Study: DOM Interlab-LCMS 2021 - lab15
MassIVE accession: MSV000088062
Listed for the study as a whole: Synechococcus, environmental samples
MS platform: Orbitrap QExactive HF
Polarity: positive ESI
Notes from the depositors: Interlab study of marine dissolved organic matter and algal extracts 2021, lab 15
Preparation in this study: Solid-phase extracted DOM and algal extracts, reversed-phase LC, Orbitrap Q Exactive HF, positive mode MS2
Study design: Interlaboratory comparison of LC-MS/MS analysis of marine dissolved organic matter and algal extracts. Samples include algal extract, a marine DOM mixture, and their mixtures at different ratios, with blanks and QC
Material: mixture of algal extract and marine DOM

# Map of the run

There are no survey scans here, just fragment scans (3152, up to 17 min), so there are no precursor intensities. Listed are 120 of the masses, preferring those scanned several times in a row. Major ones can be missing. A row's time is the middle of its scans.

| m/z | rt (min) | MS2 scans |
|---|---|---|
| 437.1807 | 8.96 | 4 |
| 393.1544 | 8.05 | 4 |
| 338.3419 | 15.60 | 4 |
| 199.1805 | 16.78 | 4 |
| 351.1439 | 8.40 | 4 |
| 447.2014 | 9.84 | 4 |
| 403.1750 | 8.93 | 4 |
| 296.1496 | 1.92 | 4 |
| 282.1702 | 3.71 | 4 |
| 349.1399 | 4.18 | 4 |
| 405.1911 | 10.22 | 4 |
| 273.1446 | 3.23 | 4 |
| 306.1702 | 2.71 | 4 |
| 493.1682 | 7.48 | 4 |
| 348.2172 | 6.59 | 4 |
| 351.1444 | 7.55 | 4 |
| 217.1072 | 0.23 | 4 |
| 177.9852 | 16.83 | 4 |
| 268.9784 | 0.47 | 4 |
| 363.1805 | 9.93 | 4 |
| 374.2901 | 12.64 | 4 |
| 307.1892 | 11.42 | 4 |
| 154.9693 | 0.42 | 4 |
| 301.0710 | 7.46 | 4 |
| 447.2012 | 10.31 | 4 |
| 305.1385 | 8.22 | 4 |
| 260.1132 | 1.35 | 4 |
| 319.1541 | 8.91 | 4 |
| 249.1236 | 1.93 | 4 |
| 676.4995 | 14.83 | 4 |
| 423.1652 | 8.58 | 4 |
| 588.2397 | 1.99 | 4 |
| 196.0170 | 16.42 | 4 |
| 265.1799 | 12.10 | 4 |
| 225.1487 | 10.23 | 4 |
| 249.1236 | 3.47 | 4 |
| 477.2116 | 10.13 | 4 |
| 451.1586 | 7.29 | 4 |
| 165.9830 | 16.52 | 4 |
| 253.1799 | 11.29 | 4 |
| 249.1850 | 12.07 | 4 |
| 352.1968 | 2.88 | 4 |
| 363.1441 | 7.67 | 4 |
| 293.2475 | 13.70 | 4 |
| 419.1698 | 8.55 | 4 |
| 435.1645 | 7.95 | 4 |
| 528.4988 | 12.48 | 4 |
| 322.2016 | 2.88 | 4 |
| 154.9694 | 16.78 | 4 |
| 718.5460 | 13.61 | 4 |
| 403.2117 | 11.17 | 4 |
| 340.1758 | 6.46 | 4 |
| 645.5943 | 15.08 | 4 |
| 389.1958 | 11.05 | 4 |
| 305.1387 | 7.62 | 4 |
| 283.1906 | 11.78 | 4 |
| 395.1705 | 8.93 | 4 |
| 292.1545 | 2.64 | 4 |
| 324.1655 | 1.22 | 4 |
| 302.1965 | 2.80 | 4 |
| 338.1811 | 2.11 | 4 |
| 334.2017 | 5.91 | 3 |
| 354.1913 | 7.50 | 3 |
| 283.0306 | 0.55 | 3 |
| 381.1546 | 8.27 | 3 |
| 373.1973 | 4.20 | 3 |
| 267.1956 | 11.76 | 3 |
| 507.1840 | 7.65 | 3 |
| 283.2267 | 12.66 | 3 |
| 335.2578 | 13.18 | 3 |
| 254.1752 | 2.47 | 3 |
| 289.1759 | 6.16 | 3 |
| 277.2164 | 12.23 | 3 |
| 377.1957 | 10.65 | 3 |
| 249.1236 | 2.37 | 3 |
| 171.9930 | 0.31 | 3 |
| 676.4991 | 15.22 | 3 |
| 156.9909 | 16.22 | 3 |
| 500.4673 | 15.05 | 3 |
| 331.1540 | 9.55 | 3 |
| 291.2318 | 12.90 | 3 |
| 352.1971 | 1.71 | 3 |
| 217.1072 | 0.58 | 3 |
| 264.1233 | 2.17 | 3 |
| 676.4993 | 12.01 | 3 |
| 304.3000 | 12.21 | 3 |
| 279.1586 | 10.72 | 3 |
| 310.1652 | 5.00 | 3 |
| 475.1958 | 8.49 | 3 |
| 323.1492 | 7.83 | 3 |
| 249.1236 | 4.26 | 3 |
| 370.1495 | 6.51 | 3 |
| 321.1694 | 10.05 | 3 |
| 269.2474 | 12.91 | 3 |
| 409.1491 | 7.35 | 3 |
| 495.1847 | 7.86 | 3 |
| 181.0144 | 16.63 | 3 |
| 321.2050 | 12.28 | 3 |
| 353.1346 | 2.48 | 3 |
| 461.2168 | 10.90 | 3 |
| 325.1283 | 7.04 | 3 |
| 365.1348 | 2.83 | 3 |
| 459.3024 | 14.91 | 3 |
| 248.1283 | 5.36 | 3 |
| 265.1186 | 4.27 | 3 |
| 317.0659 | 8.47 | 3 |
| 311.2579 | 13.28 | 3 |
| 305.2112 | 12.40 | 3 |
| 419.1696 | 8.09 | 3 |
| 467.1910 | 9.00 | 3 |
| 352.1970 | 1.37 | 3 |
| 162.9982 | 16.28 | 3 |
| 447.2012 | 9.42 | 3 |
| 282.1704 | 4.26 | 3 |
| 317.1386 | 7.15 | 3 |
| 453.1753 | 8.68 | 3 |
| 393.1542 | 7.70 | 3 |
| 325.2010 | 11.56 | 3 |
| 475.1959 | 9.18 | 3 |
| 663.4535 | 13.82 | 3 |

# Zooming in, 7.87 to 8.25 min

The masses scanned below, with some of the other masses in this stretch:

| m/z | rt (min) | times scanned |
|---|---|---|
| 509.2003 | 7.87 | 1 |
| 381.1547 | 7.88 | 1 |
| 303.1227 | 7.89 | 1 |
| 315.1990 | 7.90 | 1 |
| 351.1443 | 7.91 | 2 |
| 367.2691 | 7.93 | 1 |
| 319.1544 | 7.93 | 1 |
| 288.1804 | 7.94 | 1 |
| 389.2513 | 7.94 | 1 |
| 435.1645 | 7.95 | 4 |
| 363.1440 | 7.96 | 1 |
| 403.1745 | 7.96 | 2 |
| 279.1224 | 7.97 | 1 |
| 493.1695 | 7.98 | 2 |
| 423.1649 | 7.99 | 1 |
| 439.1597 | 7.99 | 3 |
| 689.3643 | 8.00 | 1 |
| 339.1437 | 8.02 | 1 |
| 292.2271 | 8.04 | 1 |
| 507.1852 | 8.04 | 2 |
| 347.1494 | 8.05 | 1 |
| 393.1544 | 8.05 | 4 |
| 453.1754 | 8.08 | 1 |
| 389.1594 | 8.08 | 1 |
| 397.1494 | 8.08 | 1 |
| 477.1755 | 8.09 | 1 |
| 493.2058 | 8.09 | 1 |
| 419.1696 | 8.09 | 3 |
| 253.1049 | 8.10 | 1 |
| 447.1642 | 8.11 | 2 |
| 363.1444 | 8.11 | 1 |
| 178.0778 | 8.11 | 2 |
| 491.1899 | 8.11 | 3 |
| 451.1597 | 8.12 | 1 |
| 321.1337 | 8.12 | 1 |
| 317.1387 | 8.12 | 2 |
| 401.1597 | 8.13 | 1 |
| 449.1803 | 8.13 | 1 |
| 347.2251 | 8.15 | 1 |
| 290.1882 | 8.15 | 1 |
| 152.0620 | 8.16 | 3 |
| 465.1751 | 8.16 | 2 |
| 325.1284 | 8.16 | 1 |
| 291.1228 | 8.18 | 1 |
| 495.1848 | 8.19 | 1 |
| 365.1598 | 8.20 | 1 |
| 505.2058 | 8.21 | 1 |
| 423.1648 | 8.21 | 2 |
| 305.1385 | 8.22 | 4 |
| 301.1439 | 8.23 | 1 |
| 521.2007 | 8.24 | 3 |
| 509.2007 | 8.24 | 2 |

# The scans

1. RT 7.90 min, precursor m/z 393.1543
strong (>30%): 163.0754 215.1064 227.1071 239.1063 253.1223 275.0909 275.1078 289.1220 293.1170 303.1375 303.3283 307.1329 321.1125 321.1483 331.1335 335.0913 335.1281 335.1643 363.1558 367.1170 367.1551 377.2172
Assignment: Fragment formulas: 321.1125 C20H17O4+, 275.1078 C19H15O2+, 253.1223 C17H17O2+, 227.1071 C15H15O2+, 215.1064 C14H15O2+, 163.0754 C10H11O2+. Ion formula probably C20H25O8+.

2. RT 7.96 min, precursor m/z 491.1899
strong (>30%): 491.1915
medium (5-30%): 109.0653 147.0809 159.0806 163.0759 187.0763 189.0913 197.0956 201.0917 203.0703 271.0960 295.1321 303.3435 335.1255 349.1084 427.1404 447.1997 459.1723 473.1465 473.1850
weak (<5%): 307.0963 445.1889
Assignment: Ion formula probably C25H31O10+. This scan alone may not settle the call. (p = 0.71)

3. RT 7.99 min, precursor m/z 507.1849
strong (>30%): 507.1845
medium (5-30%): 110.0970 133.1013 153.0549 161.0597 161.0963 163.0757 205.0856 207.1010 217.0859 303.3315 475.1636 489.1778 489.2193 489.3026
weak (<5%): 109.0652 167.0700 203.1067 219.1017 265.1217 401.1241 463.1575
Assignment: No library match. No formula scored well. Small ions: 161.0963 C11H13O+, 153.0549 C8H9O3+, 133.1013 C10H13+, 110.0970 C7H12N+, 109.0652 C7H9O+.

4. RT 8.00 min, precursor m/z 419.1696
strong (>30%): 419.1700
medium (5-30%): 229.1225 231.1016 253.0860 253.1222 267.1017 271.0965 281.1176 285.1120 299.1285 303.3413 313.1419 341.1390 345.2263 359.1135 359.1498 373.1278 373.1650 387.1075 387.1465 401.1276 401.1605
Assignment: Ion C22H27O8+, likely [M+H]+ of C22H26O8; structure open. (p = 0.81)

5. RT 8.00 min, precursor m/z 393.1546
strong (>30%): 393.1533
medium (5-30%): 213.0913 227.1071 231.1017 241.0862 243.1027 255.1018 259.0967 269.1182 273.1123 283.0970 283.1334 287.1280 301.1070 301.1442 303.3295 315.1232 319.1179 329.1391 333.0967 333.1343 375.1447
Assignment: Ion C20H25O8+, likely [M+H]+ of C20H24O8; structure open. (p = 0.86)

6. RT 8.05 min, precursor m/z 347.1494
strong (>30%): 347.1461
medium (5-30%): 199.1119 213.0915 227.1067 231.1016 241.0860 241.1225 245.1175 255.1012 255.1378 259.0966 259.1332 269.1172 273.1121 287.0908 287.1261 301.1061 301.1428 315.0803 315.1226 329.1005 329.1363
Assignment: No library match. No formula scored well.

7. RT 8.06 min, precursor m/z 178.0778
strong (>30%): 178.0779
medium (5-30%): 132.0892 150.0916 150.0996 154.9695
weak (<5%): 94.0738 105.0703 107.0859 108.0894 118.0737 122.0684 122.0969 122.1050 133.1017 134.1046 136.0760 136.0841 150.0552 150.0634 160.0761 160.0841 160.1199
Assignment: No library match. No formula scored well.

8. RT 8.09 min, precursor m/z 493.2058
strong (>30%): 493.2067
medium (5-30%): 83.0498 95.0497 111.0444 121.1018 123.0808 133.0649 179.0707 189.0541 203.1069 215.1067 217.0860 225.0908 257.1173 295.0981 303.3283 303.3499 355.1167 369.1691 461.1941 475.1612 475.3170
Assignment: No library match. No formula scored well. Small ions: 133.0649 C9H9O+, 123.0808 C8H11O+, 111.0444 C6H7O2+, 95.0497 C6H7O+, 83.0498 C5H7O+.

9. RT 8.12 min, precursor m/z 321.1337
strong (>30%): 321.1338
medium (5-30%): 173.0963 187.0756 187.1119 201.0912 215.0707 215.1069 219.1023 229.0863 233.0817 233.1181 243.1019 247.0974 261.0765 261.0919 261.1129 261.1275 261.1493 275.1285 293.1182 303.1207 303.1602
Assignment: Ion C17H21O6+, likely [M+H]+ of C17H20O6; structure open. (p = 0.71)

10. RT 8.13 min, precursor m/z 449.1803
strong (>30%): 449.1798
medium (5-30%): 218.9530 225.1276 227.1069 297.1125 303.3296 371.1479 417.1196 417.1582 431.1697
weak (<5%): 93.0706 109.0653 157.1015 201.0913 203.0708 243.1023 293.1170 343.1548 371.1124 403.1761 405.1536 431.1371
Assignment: Ion formula probably C23H29O9+. (p = 0.81)

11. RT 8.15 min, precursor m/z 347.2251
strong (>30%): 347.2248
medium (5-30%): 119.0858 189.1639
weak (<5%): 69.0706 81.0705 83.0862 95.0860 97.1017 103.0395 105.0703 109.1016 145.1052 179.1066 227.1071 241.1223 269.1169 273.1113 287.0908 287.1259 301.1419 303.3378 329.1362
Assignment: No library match. Tentative formulas, best first: C18H35O4S+ 0.89; C21H32ClN2+ 0.09. Top candidate: [M+H]+ of C18H34O4S. Small ions: 119.0858 C9H11+, 97.1017 C7H13+, 95.0860 C7H11+, 83.0862 C6H11+, 81.0705 C6H9+.

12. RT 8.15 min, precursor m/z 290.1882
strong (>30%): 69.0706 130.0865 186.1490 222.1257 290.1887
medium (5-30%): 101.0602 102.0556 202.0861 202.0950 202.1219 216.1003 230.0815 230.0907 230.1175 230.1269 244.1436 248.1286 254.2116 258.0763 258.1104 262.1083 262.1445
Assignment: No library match. No formula scored well. Losses from the precursor: HCl to 254.2116, C5H8 to 222.1257. Small ions: 130.0865 C6H12NO2+, 102.0556 C4H8NO2+, 101.0602 C5H9O2+.

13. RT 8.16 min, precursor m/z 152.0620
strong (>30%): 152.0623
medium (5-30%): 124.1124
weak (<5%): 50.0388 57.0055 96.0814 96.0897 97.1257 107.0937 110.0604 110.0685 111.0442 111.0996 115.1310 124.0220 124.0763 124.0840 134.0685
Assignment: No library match. No formula scored well.

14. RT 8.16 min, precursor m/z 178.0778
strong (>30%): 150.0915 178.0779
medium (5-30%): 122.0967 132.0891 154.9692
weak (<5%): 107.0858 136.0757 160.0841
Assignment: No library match. No formula scored well.

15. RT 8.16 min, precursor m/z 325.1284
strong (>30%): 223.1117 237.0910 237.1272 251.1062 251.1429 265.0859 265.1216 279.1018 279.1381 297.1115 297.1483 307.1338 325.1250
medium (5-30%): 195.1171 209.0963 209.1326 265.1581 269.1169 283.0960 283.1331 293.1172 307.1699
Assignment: Ion formula probably C16H21O7+. This spectrum alone may not be enough to confirm it.

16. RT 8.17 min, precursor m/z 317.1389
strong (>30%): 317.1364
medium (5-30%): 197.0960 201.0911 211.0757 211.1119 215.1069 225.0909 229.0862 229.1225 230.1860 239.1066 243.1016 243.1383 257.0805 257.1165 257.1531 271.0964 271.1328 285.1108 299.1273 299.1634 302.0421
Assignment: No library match. No formula scored well. Losses from the precursor: C2H2O3 to 243.1383.

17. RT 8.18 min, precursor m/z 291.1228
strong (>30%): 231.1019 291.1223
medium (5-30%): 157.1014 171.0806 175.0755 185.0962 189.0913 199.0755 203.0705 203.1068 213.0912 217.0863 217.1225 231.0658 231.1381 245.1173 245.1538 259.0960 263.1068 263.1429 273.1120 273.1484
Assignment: The ion is C16H19O5+. (p = 1.00)

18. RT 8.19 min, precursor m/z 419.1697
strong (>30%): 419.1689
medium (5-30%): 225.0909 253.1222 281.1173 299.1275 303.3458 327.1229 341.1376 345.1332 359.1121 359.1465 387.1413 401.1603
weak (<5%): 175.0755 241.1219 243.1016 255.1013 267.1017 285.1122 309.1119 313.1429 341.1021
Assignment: The ion is C22H27O8+. (p = 0.94)

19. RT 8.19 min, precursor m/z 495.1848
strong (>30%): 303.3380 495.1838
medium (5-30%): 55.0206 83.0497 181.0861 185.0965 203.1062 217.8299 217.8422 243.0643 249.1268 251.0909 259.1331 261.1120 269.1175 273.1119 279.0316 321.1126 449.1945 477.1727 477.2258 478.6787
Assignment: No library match. No formula scored well. Small ions: 83.0497 C5H7O+.

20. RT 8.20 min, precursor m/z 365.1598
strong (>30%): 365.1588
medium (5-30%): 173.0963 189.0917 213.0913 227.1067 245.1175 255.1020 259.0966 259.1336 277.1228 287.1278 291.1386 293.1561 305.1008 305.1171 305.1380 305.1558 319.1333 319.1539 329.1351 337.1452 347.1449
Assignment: Assigned ions: 287.1278 C17H19O4+, 245.1175 C15H17O3+. Ion C19H25O7+, likely [M+H]+ of C19H24O7; structure open.

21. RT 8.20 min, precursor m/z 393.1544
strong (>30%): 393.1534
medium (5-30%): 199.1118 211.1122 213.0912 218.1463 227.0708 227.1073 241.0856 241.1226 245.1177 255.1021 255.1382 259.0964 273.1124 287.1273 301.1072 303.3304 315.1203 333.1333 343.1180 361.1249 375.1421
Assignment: Ion C20H25O8+, likely [M+H]+ of C20H24O8; structure open. (p = 0.81)

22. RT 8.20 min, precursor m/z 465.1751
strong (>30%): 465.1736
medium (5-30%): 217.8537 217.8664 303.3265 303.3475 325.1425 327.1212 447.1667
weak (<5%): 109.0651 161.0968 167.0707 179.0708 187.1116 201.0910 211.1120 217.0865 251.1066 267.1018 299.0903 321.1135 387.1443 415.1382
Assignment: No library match. No formula scored well. Losses from the precursor: H2O to 447.1667. Small ions: 109.0651 C7H9O+.

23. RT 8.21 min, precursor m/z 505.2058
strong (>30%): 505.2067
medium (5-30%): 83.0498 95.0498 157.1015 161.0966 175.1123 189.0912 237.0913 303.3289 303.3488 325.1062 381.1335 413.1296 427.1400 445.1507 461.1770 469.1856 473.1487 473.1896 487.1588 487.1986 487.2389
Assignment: Ion formula probably C26H33O10+. This scan alone may not settle the call. (p = 0.65)

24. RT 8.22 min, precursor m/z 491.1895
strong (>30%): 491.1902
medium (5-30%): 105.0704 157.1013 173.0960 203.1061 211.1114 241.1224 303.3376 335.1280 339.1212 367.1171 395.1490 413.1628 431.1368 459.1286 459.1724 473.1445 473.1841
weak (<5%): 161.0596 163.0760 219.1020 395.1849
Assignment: Ion formula probably C25H31O10+. This scan alone may not settle the call.

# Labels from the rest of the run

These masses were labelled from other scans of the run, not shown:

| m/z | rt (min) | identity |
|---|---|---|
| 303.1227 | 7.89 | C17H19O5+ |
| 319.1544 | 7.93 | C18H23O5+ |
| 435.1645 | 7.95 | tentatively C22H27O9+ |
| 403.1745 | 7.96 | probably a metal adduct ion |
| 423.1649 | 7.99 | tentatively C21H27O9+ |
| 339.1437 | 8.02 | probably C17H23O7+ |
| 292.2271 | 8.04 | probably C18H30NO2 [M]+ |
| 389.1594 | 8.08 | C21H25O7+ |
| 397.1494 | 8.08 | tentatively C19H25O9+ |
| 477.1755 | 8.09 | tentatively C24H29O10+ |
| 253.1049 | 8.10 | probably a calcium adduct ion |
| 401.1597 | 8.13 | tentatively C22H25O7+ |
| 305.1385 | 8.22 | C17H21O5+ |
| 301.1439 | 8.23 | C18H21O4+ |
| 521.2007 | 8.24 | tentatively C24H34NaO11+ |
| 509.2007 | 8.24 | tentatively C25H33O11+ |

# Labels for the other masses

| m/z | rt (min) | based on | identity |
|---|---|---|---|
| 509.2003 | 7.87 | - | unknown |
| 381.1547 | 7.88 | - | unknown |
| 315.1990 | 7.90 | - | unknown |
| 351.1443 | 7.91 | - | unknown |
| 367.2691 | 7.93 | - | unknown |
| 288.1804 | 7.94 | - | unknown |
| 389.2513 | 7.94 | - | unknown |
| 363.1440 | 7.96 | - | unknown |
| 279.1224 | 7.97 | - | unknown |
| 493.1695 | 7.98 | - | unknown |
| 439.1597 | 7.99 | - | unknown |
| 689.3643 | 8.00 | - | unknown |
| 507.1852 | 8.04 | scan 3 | unknown |
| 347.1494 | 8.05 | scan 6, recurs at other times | unknown (perhaps background, or a peak's tail) |
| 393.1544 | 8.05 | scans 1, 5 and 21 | probably C20H24O8 [M+H]+ |
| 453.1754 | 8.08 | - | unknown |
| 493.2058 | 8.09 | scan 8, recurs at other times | unknown (perhaps background, or a peak's tail) |
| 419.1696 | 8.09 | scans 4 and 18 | probably C22H26O8 [M+H]+ |
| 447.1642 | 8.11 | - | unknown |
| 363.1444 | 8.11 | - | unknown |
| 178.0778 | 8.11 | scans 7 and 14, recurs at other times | unknown (perhaps background, or a peak's tail) |
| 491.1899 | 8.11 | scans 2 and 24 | tentatively C25H31O10+ |
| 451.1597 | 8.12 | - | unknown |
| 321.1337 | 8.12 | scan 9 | probably C17H20O6 [M+H]+ |
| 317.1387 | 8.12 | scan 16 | unknown |
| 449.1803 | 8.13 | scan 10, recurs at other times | tentatively C23H29O9+ (perhaps background, or a peak's tail) |
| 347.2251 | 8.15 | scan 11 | unknown |
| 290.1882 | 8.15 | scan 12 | unknown |
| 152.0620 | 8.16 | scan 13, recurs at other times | unknown (perhaps background, or a peak's tail) |
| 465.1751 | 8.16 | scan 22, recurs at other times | unknown (perhaps background, or a peak's tail) |
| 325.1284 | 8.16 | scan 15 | tentatively C16H21O7+ |
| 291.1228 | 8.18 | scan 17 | C16H19O5+ |
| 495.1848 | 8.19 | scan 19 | unknown |
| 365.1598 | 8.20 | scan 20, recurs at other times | probably C19H24O7 [M+H]+ (perhaps background, or a peak's tail) |
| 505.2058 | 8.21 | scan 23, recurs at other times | tentatively C26H33O10+ (perhaps background, or a peak's tail) |
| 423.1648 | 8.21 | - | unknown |